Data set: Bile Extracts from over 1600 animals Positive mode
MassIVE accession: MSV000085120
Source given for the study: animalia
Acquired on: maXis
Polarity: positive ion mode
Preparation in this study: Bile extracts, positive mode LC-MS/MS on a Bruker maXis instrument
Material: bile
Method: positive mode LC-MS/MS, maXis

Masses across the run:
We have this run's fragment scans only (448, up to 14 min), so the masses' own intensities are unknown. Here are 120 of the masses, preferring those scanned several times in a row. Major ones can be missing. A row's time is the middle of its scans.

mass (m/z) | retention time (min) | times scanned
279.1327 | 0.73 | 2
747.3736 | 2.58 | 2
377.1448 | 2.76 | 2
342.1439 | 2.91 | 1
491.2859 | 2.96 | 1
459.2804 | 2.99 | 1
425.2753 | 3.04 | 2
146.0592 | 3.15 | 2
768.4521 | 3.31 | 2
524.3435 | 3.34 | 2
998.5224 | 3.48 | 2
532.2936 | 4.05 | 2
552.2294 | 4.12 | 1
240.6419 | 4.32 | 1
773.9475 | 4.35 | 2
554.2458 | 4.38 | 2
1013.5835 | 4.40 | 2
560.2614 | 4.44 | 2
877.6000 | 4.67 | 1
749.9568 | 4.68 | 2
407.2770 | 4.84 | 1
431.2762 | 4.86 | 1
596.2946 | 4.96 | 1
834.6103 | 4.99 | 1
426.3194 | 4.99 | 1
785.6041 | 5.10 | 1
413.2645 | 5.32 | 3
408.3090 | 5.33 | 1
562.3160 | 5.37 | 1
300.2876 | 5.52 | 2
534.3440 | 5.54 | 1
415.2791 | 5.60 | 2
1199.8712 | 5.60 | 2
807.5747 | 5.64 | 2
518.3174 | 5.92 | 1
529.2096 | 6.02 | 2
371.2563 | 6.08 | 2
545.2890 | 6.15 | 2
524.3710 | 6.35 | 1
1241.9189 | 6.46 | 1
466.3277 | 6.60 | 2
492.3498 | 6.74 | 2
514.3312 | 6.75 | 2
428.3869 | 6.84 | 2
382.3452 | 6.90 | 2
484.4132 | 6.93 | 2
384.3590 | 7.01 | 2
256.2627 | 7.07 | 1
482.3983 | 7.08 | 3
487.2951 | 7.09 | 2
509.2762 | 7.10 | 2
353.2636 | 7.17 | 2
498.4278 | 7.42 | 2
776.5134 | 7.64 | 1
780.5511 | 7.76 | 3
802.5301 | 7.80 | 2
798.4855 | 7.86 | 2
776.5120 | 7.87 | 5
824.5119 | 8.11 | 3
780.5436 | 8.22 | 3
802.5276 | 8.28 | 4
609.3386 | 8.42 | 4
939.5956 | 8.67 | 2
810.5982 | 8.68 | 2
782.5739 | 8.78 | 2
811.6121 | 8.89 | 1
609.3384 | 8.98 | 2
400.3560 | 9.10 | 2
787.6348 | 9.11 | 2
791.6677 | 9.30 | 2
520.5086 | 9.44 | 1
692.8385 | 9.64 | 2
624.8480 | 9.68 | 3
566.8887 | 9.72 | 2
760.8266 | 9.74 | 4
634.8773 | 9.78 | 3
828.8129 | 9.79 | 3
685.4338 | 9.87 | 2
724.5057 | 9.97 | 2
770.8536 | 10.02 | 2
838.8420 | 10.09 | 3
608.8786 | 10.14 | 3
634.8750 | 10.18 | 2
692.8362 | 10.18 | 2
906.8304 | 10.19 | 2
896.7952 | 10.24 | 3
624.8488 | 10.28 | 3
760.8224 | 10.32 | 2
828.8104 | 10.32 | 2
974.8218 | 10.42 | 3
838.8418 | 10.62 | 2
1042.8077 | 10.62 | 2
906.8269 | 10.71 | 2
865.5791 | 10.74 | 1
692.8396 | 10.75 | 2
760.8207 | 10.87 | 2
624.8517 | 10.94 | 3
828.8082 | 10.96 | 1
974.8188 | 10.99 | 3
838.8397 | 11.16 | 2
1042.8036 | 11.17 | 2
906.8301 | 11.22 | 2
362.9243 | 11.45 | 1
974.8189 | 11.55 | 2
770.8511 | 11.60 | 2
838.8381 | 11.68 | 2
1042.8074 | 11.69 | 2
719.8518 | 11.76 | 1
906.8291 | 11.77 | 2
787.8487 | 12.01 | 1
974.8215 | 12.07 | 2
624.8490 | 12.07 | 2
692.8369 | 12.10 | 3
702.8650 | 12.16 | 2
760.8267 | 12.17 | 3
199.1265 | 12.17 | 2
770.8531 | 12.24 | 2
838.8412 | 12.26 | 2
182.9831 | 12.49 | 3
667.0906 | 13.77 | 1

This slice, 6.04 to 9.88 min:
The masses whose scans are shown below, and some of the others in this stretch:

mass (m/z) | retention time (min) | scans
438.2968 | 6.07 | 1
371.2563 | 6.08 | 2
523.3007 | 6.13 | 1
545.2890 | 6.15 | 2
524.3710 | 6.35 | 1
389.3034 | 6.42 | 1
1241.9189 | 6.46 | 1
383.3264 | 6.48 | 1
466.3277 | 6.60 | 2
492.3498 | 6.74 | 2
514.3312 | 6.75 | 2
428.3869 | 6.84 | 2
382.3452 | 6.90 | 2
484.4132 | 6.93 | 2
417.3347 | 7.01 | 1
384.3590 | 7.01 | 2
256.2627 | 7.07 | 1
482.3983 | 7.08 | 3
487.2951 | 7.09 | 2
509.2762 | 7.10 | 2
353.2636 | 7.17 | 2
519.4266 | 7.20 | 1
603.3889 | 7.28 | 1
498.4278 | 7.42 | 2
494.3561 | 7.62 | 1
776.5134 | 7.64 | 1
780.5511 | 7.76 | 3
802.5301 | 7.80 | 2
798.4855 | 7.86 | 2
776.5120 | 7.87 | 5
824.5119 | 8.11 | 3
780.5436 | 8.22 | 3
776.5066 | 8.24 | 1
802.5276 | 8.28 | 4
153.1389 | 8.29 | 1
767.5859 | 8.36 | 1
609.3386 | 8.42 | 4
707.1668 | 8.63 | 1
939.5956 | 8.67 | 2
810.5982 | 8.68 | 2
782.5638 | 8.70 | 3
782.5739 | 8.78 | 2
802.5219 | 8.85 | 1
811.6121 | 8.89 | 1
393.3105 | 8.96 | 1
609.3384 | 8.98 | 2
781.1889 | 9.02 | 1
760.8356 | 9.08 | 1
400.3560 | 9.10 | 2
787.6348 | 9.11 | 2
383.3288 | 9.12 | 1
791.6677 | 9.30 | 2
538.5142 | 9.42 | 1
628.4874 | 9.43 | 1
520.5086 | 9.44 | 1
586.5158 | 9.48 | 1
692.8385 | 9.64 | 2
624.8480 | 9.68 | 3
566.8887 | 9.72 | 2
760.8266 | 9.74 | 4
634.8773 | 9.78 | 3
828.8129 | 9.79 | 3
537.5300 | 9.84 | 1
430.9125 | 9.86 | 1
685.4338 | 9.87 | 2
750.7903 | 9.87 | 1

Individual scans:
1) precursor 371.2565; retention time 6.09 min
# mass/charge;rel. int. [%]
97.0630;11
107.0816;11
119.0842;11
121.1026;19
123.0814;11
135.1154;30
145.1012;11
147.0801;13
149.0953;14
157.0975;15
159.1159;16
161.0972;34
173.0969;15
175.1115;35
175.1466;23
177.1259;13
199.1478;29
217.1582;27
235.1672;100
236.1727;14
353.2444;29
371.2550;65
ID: [M+H]+ of C24H34O3, probably 3-oxochola-4,6-dien-24-oate, CC(CCC(=O)O)C1CCC2C3C=CC4=CC(=O)CCC4(C)C3CCC12C. Confidence 0.84. Class: Steroids and steroid derivatives.
Annotated peaks:
m/z 371.2550 C24H35O3+ (precursor)
m/z 353.2444 C24H33O2+ (loss of H2O)
m/z 235.1672 C15H23O2+
m/z 217.1582 C15H21O+
m/z 199.1478 C15H19+
m/z 177.1259 C12H17O+
m/z 175.1466 C13H19+
m/z 175.1115 C12H15O+
m/z 173.0969 C12H13O+
m/z 161.0972 C11H13O+
m/z 159.1159 C12H15+
m/z 149.0953 C10H13O+
m/z 147.0801 C10H11O+
m/z 145.1012 C11H13+
m/z 135.1154 C10H15+
m/z 123.0814 C8H11O+
m/z 121.1026 C9H13+
m/z 119.0842 C9H11+
m/z 97.0630 C6H9O+
Ranked candidates for C24H34O3 [M+H]+:
3-oxochola-4,6-dien-24-oate, CC(CCC(=O)O)C1CCC2C3C=CC4=CC(=O)CCC4(C)C3CCC12C (84%)
C=CCC1CC2=CC(=O)CCC2(C)C2CCC3(C)C(CC(=O)O)CCC3C12 (3%)
something else (13%)

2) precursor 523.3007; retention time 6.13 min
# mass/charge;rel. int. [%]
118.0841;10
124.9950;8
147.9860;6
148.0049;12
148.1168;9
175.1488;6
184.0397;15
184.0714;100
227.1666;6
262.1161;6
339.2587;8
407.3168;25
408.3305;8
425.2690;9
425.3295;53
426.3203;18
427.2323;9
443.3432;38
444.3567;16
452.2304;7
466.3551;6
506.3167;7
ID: Precursor loses SO3 to 443.3432. Low-mass fragments fit 118.0841 C5H12NO2+.

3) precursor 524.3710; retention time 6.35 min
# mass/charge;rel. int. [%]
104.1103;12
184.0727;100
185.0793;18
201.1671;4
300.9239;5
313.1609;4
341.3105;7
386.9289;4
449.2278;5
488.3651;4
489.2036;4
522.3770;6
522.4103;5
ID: Ion formula C26H55NO7P+; adduct and structure open. Confidence 0.98. Class: Glycerophospholipids. This scan alone may not settle the call.
Annotated peaks:
m/z 185.0793 C9H13O4+
m/z 184.0727 C5H15NO4P+

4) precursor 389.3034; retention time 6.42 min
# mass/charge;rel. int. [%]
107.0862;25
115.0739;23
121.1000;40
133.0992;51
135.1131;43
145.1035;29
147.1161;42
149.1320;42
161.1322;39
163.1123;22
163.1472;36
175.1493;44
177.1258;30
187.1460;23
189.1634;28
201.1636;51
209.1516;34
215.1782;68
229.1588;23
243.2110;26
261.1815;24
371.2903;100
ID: Ion formula C25H41O3+; adduct and structure open. Confidence 0.97. Class: Steroids and steroid derivatives. This scan alone may not settle the call.
Annotated peaks:
m/z 371.2903 C25H39O2+ (loss of H2O)
m/z 261.1815 C17H25O2+
m/z 243.2110 C18H27+
m/z 229.1588 C16H21O+
m/z 215.1782 C16H23+
m/z 209.1516 C13H21O2+
m/z 201.1636 C15H21+
m/z 189.1634 C14H21+
m/z 187.1460 C14H19+
m/z 177.1258 C12H17O+
m/z 175.1493 C13H19+
m/z 163.1472 C12H19+
m/z 163.1123 C11H15O+
m/z 161.1322 C12H17+
m/z 149.1320 C11H17+
m/z 147.1161 C11H15+
m/z 133.0992 C10H13+
m/z 121.1000 C9H13+
m/z 115.0739 C6H11O2+
m/z 107.0862 C8H11+
Ranked candidates for C25H42O4 [M+H-H2O]+:
Methyl Deoxycholate, COC(=O)CCC(C)C1CCC2C3CCC4CC(O)CCC4(C)C3CC(O)C12C (20%)
COC1CCC2(C)C(CCC3C2CC(O)C2(C)C(C(C)CCC(=O)O)CCC32)C1 (3%)
something else (77%)

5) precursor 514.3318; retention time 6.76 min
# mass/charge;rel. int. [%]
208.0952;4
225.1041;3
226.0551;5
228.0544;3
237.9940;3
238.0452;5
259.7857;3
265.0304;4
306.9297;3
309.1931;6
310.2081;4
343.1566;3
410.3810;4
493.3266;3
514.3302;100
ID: Tentative composition C25H50NNaO6P+. This scan alone may not settle the call.

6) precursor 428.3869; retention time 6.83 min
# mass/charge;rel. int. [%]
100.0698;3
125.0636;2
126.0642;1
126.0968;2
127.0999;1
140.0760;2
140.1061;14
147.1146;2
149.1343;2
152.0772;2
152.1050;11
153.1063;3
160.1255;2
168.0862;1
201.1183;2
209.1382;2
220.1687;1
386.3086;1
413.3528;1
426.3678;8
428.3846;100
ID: Tentative composition C29H50NO+. This scan alone may not settle the call. Confidence 0.81.
Annotated peaks:
m/z 428.3846 C29H50NO+ (precursor)
m/z 220.1687 C14H22NO+
m/z 152.1050 C9H14NO+
m/z 147.1146 C11H15+
m/z 140.1061 C8H14NO+
Ranked candidates for C29H49NO [M+H]+:
CC(C)CCCC(C)C1CCC2C3CCC4=CC(=NO)C(C)(C)CC4(C)C3CCC12C (21%)
CCC1C=C2N(C)C(=O)CCC2(C)C2CCC3(C)C(C(C)CCCC(C)C)CCC3C12 (8%)
CCCC1C=C2NC(=O)CCC2(C)C2CCC3(C)C(C(C)CCCC(C)C)CCC3C12 (7%)
something else (64%)

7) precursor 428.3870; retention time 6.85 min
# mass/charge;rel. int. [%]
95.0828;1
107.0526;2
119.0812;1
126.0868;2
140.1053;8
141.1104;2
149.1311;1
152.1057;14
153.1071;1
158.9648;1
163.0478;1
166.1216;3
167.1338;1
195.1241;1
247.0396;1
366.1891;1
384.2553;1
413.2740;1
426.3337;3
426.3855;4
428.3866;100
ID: Tentative composition C29H50NO+. Confidence 0.83.
Annotated peaks:
m/z 428.3866 C29H50NO+ (precursor)
m/z 166.1216 C10H16NO+
m/z 152.1057 C9H14NO+
m/z 149.1311 C11H17+
m/z 140.1053 C8H14NO+
Ranked candidates for C29H49NO [M+H]+:
CC(C)CCCC(C)C1CCC2C3CCC4=CC(=NO)C(C)(C)CC4(C)C3CCC12C (29%)
CCC1C=C2N(C)C(=O)CCC2(C)C2CCC3(C)C(C(C)CCCC(C)C)CCC3C12 (10%)
CCCC1C=C2NC(=O)CCC2(C)C2CCC3(C)C(C(C)CCCC(C)C)CCC3C12 (10%)
something else (51%)

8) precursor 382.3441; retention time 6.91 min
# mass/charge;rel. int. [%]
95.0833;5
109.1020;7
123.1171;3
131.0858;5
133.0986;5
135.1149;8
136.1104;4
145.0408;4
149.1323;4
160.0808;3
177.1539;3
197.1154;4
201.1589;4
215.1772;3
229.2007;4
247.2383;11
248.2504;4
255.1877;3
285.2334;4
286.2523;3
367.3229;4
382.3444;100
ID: Formula candidates: C27H44N+ 0.76; C22H44N3O2+ 0.19. If C27H44N+: fragments: 286.2523 C20H32N+, 247.2383 C18H31+, 215.1772 C16H23+, 149.1323 C11H17+, 136.1104 C9H14N+, 135.1149 C10H15+, 131.0858 C10H11+, 123.1171 C9H15+, 109.1020 C8H13+, 95.0833 C7H11+.

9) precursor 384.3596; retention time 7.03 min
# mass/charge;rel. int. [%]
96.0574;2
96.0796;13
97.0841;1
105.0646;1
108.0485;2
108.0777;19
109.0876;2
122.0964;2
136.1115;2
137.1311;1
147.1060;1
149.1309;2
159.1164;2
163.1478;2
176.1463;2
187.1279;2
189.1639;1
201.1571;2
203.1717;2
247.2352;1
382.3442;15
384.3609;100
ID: C27H46N+; most likely C27H45N as [M+H]+. No structure assigned.

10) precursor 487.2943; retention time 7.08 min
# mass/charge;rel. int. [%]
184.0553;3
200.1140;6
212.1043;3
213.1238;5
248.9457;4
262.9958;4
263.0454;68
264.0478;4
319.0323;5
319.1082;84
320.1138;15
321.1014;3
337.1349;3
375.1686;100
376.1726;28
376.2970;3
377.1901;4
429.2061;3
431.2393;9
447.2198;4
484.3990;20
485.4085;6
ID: Tentatively CC(C)(C)c1cc2c(c(C(C)(C)C)c1)OP(=O)(O)Oc1c(cc(C(C)(C)C)cc1C(C)(C)C)C2 (C29H43O4P, [M+H]+). This scan alone may not settle the call. Confidence 0.53.
Annotated peaks:
m/z 375.1686 C21H28O4P+
m/z 319.1082 C17H20O4P+
m/z 213.1238 C8H22O4P+
Ranked candidates for C29H43O4P [M+H]+:
CC(C)(C)c1cc2c(c(C(C)(C)C)c1)OP(=O)(O)Oc1c(cc(C(C)(C)C)cc1C(C)(C)C)C2 (53%)
something else (47%)

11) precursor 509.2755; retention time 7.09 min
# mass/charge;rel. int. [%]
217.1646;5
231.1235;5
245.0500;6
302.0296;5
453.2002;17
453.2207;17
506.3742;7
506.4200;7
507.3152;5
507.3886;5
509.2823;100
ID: Elutes with scan 10, and together they fit one molecule, C29H43O4P, as [M+H]+ there and [M+Na]+ here. That would make the ion C29H43NaO4P+.

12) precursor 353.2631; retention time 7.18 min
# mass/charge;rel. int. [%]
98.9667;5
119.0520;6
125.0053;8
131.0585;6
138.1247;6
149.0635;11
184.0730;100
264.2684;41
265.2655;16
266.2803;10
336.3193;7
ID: Formula candidates: C20H37N2OS+ 0.18.

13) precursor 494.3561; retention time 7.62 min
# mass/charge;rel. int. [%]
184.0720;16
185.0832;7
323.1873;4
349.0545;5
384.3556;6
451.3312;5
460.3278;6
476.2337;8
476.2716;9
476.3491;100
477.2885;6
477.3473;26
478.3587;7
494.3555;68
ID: Formula candidates: C27H48N3O5+ 0.47; C25H49N3NaO5+ 0.22.

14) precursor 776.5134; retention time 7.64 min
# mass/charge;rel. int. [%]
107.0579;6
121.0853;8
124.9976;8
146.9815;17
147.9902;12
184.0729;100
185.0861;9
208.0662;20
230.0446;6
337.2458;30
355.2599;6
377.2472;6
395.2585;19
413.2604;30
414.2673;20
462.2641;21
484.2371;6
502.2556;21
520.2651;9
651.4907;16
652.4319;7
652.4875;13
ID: Tentatively the lipid PC 36:6;O (C44H76NO9P, [M+H-H2O]+). This scan alone may not settle the call. Confidence 0.64.
Annotated peaks:
m/z 652.4319 C36H63NO7P+
m/z 502.2556 C24H41NO8P+
m/z 462.2641 C22H41NO7P+
m/z 337.2458 C17H38O4P+
m/z 230.0446 C12H8NO4+
m/z 124.9976 C2H6O4P+
m/z 121.0853 C5H13O3+

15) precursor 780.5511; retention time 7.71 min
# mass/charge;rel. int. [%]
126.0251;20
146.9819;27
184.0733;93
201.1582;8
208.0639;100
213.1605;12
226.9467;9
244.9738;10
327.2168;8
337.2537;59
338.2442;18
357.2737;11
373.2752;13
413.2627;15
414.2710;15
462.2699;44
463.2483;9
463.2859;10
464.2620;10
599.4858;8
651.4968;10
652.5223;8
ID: Tentative composition C44H79NO8P+. Confidence 0.59.
Annotated peaks:
m/z 463.2483 C22H40O8P+
m/z 462.2699 C26H41NO4P+
m/z 357.2737 C24H37O2+
m/z 327.2168 C18H31O5+
m/z 213.1605 C16H21+
m/z 146.9819 C4H4O4P+

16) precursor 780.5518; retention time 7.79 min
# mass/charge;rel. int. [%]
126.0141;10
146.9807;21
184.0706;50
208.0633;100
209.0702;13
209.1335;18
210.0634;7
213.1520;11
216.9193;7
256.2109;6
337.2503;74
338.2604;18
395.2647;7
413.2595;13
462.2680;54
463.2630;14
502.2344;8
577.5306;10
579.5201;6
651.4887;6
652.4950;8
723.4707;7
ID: Tentative composition C44H79NO8P+. Confidence 0.59.
Annotated peaks:
m/z 209.1335 C16H17+
m/z 184.0706 C5H15NO4P+

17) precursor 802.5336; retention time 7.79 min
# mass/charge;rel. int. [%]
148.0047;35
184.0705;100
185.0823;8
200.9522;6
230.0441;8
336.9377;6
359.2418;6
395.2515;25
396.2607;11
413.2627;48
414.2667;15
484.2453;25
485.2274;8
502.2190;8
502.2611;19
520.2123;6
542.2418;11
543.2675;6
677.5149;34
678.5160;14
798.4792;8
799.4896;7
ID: Tentative composition C44H78NNaO8P+. This scan alone may not settle the call. Confidence 0.77.

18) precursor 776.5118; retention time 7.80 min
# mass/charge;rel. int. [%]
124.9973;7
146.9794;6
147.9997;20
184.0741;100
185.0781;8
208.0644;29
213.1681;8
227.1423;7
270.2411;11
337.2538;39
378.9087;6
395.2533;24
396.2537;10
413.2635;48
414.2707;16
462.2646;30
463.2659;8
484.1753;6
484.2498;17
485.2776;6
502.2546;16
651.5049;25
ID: Tentatively the lipid PC 36:6;O (C44H76NO9P, [M+H-H2O]+). This scan alone may not settle the call. Confidence 0.70.
Annotated peaks:
m/z 651.5049 C39H72O5P+
m/z 502.2546 C24H41NO8P+
m/z 485.2776 C29H42O4P+
m/z 462.2646 C22H41NO7P+
m/z 270.2411 C16H32NO2+

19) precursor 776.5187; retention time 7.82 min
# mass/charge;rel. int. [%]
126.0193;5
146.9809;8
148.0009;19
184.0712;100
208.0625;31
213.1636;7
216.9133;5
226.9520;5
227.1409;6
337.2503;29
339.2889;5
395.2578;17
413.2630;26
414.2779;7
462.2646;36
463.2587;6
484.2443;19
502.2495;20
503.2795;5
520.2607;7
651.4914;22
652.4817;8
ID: C44H75NO8P+; most likely C44H76NO9P as [M+H-H2O]+. No structure assigned. Confidence 0.76.
Annotated peaks:
m/z 503.2795 C25H44O8P+
m/z 502.2495 C24H41NO8P+
m/z 484.2443 C24H39NO7P+
m/z 463.2587 C26H40O5P+
m/z 462.2646 C22H41NO7P+
m/z 339.2889 C21H39O3+
m/z 213.1636 C16H21+
m/z 184.0712 C5H15NO4P+
m/z 126.0193 C5H4NO3+

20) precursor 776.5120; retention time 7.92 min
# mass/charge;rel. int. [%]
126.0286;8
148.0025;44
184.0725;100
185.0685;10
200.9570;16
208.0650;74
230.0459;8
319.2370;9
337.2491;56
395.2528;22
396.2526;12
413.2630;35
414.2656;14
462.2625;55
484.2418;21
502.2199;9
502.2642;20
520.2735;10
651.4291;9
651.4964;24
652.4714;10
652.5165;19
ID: Tentatively the lipid PC 36:6;O (C44H76NO9P, [M+H-H2O]+). This scan alone may not settle the call. Confidence 0.59.
Annotated peaks:
m/z 651.4291 C37H64O7P+
m/z 502.2642 C28H41NO5P+
m/z 484.2418 C24H39NO7P+
m/z 462.2625 C22H41NO7P+
m/z 230.0459 C12H8NO4+
m/z 184.0725 C5H15NO4P+

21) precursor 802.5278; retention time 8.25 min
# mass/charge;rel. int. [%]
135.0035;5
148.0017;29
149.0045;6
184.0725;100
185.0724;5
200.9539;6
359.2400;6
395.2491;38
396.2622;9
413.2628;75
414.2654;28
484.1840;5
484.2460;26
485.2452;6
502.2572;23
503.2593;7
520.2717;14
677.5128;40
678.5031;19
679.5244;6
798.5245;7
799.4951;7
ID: Tentative composition C44H78NNaO8P+. This ion alone may not settle the call. Confidence 0.67.
Annotated peaks:
m/z 520.2717 C26H44NNaO6P+
m/z 200.9539 C4H3NaO6P+
m/z 135.0035 C5H4NaO3+

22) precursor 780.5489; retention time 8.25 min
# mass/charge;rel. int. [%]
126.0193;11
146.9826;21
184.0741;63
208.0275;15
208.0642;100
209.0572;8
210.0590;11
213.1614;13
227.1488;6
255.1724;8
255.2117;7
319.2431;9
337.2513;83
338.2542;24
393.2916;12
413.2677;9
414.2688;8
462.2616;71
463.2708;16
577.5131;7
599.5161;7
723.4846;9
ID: Tentatively the lipid PC 36:5 (C44H78NO8P, [M+H]+). This scan alone may not settle the call. Confidence 0.63.
Annotated peaks:
m/z 723.4846 C41H72O8P+ (loss of C3H7N)
m/z 462.2616 C22H41NO7P+
m/z 255.2117 C19H27+
m/z 213.1614 C16H21+
m/z 146.9826 C4H4O4P+
m/z 126.0193 C5H4NO3+

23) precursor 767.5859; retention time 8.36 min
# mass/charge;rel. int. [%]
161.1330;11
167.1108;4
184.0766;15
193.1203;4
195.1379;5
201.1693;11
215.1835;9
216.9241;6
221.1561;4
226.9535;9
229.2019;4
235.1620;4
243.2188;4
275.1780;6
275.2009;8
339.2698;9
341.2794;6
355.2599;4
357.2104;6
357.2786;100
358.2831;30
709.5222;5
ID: Tentatively CC(CCC(=O)OC1CCC2(C)C(C1)CC(O)C1C2CCC2(C)C(C(C)CCC(=O)O)CCC12)C1CCC2C3C(O)CC4CC(O)CCC4(C)C3CCC12C or a related isomer (C48H78O7, [M+H]+). Confidence 0.50. Class: Steroids and steroid derivatives.
Annotated peaks:
m/z 357.2786 C24H37O2+
m/z 355.2599 C24H35O2+
m/z 341.2794 C24H37O+
m/z 339.2698 C24H35O+
m/z 275.2009 C18H27O2+
m/z 275.1780 C21H23+
m/z 195.1379 C12H19O2+
m/z 161.1330 C12H17+

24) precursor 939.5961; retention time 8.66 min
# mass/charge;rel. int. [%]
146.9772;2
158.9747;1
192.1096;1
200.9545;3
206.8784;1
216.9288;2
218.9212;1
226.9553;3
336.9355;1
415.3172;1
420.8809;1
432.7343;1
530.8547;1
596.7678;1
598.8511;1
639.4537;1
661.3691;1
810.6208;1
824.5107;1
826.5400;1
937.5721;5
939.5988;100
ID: Tentative composition C51H88O13P+. This scan alone may not settle the call.

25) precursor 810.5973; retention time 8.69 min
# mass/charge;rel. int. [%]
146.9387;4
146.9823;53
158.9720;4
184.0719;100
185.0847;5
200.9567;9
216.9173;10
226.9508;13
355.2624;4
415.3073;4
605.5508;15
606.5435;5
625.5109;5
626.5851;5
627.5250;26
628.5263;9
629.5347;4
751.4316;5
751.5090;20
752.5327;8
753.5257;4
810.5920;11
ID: Likely the lipid PC 38:4 (C46H84NO8P, [M+H]+). Confidence 0.76.
Annotated peaks:
m/z 810.5920 C46H85NO8P+ (precursor)
m/z 626.5851 C42H76NO2+
m/z 606.5435 C38H72NO4+
m/z 605.5508 C39H73O4+
m/z 184.0719 C5H15NO4P+
m/z 146.9823 C4H4O4P+

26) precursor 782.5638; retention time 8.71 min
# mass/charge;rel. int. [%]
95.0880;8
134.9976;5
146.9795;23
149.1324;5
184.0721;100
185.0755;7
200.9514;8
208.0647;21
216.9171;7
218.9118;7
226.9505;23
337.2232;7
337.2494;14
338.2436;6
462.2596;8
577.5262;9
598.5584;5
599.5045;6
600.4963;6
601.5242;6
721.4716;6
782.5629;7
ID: Likely the lipid PC 36:4 (C44H80NO8P, [M+H]+). Confidence 0.89.
Annotated peaks:
m/z 782.5629 C44H81NO8P+ (precursor)
m/z 600.4963 C38H66NO4+
m/z 599.5045 C39H67O4+
m/z 462.2596 C22H41NO7P+
m/z 184.0721 C5H15NO4P+
m/z 149.1324 C11H17+

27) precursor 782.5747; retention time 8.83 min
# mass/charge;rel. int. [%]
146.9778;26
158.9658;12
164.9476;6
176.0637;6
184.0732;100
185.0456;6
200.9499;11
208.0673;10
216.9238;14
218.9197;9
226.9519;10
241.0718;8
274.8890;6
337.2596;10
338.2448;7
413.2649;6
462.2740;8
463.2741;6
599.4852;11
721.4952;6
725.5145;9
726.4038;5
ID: Likely the lipid PC 36:4 (C44H80NO8P, [M+H]+). This scan alone may not settle the call. Confidence 0.76.
Annotated peaks:
m/z 725.5145 C41H74O8P+ (loss of C3H7N)

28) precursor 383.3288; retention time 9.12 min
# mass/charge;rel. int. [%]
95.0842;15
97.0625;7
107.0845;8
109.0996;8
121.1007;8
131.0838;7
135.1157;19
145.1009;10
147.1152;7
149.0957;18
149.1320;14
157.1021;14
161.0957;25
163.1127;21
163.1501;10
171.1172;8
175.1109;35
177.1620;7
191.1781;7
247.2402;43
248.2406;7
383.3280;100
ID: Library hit: CC(C)CCCC(C)C1CCC2C3=CC=C4CC(=O)CCC4(C)C3CCC21C; C27H42O; [M+H]+.
Annotated peaks:
m/z 383.3280 C27H43O+ (precursor)
m/z 247.2402 C18H31+
m/z 191.1781 C14H23+
m/z 177.1620 C13H21+
m/z 175.1109 C12H15O+
m/z 171.1172 C13H15+
m/z 163.1127 C11H15O+
m/z 161.0957 C11H13O+
m/z 157.1021 C12H13+
m/z 149.1320 C11H17+
m/z 149.0957 C10H13O+
m/z 147.1152 C11H15+
m/z 145.1009 C11H13+
m/z 135.1157 C10H15+
m/z 131.0838 C10H11+
m/z 121.1007 C9H13+
m/z 109.0996 C8H13+
m/z 107.0845 C8H11+
m/z 97.0625 C6H9O+
m/z 95.0842 C7H11+

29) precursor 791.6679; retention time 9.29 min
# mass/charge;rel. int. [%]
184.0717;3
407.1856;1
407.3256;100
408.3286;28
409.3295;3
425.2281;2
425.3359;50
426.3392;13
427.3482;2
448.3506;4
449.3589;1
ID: Ion formula C54H88NaO2+; adduct and structure open. Confidence 0.97. Class: Steroids and steroid derivatives.

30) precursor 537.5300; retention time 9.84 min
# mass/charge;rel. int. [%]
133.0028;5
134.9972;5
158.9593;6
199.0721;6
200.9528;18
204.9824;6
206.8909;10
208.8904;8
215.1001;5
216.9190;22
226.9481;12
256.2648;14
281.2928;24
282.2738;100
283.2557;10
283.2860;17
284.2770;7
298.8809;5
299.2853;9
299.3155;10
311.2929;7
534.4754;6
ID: Ion formula C34H69N2O2+; adduct and structure open. This scan alone may not settle the call. Much of the strong signal is not assigned to this ion.

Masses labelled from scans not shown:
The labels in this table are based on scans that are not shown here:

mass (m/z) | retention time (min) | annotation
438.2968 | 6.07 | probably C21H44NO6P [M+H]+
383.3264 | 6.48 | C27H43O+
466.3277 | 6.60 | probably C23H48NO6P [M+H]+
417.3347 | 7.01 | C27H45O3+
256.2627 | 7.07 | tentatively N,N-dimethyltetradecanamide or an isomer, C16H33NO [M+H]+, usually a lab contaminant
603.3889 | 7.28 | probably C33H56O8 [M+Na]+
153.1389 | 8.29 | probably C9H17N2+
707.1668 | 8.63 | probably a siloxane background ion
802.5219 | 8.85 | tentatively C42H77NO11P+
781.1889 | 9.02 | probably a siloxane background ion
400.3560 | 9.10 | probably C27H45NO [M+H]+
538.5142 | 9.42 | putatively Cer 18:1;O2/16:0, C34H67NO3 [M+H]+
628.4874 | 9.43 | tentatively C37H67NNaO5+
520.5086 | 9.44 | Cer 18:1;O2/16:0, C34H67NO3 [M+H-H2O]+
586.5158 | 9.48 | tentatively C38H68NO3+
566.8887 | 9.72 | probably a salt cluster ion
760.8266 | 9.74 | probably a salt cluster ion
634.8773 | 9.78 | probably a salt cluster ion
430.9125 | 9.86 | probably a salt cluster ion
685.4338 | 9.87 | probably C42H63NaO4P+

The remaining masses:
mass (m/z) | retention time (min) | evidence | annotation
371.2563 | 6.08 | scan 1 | likely 3-oxochola-4,6-dien-24-oate, C24H34O3 [M+H]+
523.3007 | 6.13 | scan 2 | unknown
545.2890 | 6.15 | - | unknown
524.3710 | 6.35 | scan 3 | probably C26H55NO7P+
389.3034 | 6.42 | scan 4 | probably C25H41O3+
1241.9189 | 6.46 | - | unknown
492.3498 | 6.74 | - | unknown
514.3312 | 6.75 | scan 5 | tentatively C25H50NNaO6P+
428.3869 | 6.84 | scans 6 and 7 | tentatively C29H50NO+
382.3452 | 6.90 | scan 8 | unknown
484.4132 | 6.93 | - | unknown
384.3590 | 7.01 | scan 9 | probably C27H45N [M+H]+
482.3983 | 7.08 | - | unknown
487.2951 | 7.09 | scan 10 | tentatively CC(C)(C)c1cc2c(c(C(C)(C)C)c1)OP(=O)(O)Oc1c(cc(C(C)(C)C)cc1C(C)(C)C)C2, C29H43O4P [M+H]+, usually a lab contaminant
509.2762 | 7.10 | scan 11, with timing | probably [M+Na]+ of the molecule that gives 487.2951 (C29H43O4P), usually a lab contaminant
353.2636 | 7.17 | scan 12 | unknown
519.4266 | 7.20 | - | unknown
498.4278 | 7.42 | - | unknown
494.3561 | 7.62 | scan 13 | unknown
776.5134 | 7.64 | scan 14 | tentatively PC 36:6;O, C44H76NO9P [M+H-H2O]+
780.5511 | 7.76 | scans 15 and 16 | tentatively C44H79NO8P+
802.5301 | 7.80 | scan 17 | tentatively C44H78NNaO8P+
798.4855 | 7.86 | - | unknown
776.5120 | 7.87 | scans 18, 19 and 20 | tentatively PC 36:6;O, C44H76NO9P [M+H-H2O]+
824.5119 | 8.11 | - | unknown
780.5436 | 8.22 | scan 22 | tentatively PC 36:5, C44H78NO8P [M+H]+
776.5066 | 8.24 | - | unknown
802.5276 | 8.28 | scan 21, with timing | probably [M+Na]+ of the molecule that gives 780.5436 (tentatively PC 36:5)
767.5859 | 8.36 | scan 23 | tentatively CC(CCC(=O)OC1CCC2(C)C(C1)CC(O)C1C2CCC2(C)C(C(C)CCC(=O)O)CCC12)C1CCC2C3C(O)CC4CC(O)CCC4(C)C3CCC12C or an isomer, C48H78O7 [M+H]+
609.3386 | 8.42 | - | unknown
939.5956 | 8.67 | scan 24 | tentatively C51H88O13P+
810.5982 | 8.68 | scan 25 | likely PC 38:4, C46H84NO8P [M+H]+
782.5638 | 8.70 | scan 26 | likely PC 36:4, C44H80NO8P [M+H]+
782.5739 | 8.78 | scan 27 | likely PC 36:4, C44H80NO8P [M+H]+
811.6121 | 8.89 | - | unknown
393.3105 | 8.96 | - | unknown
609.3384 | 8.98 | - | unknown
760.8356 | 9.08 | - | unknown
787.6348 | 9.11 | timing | probably [2M+Na]+ of the molecule that gives 383.3288 (C27H42O)
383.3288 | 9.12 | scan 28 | putatively CC(C)CCCC(C)C1CCC2C3=CC=C4CC(=O)CCC4(C)C3CCC21C, C27H42O [M+H]+
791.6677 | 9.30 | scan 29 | C54H88NaO2+
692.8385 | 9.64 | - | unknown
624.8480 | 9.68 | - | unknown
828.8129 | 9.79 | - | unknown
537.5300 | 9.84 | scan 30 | probably C34H69N2O2+ (the spectrum may be mixed)
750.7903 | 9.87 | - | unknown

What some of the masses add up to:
- At 7.09 min, 2 masses probably come from one molecule, tentatively CC(C)(C)c1cc2c(c(C(C)(C)C)c1)OP(=O)(O)Oc1c(cc(C(C)(C)C)cc1C(C)(C)C)C2 (C29H43O4P), usually a lab contaminant: 487.2951 [M+H]+ and 509.2762 [M+Na]+.
- At 8.22 min, 2 masses probably come from one molecule, tentatively PC 36:5 (C44H78NO8P): 780.5436 [M+H]+ and 802.5276 [M+Na]+.
- At 9.12 min, 2 masses probably come from one molecule, putatively CC(C)CCCC(C)C1CCC2C3=CC=C4CC(=O)CCC4(C)C3CCC21C (C27H42O): 383.3288 [M+H]+ and 787.6348 [2M+Na]+.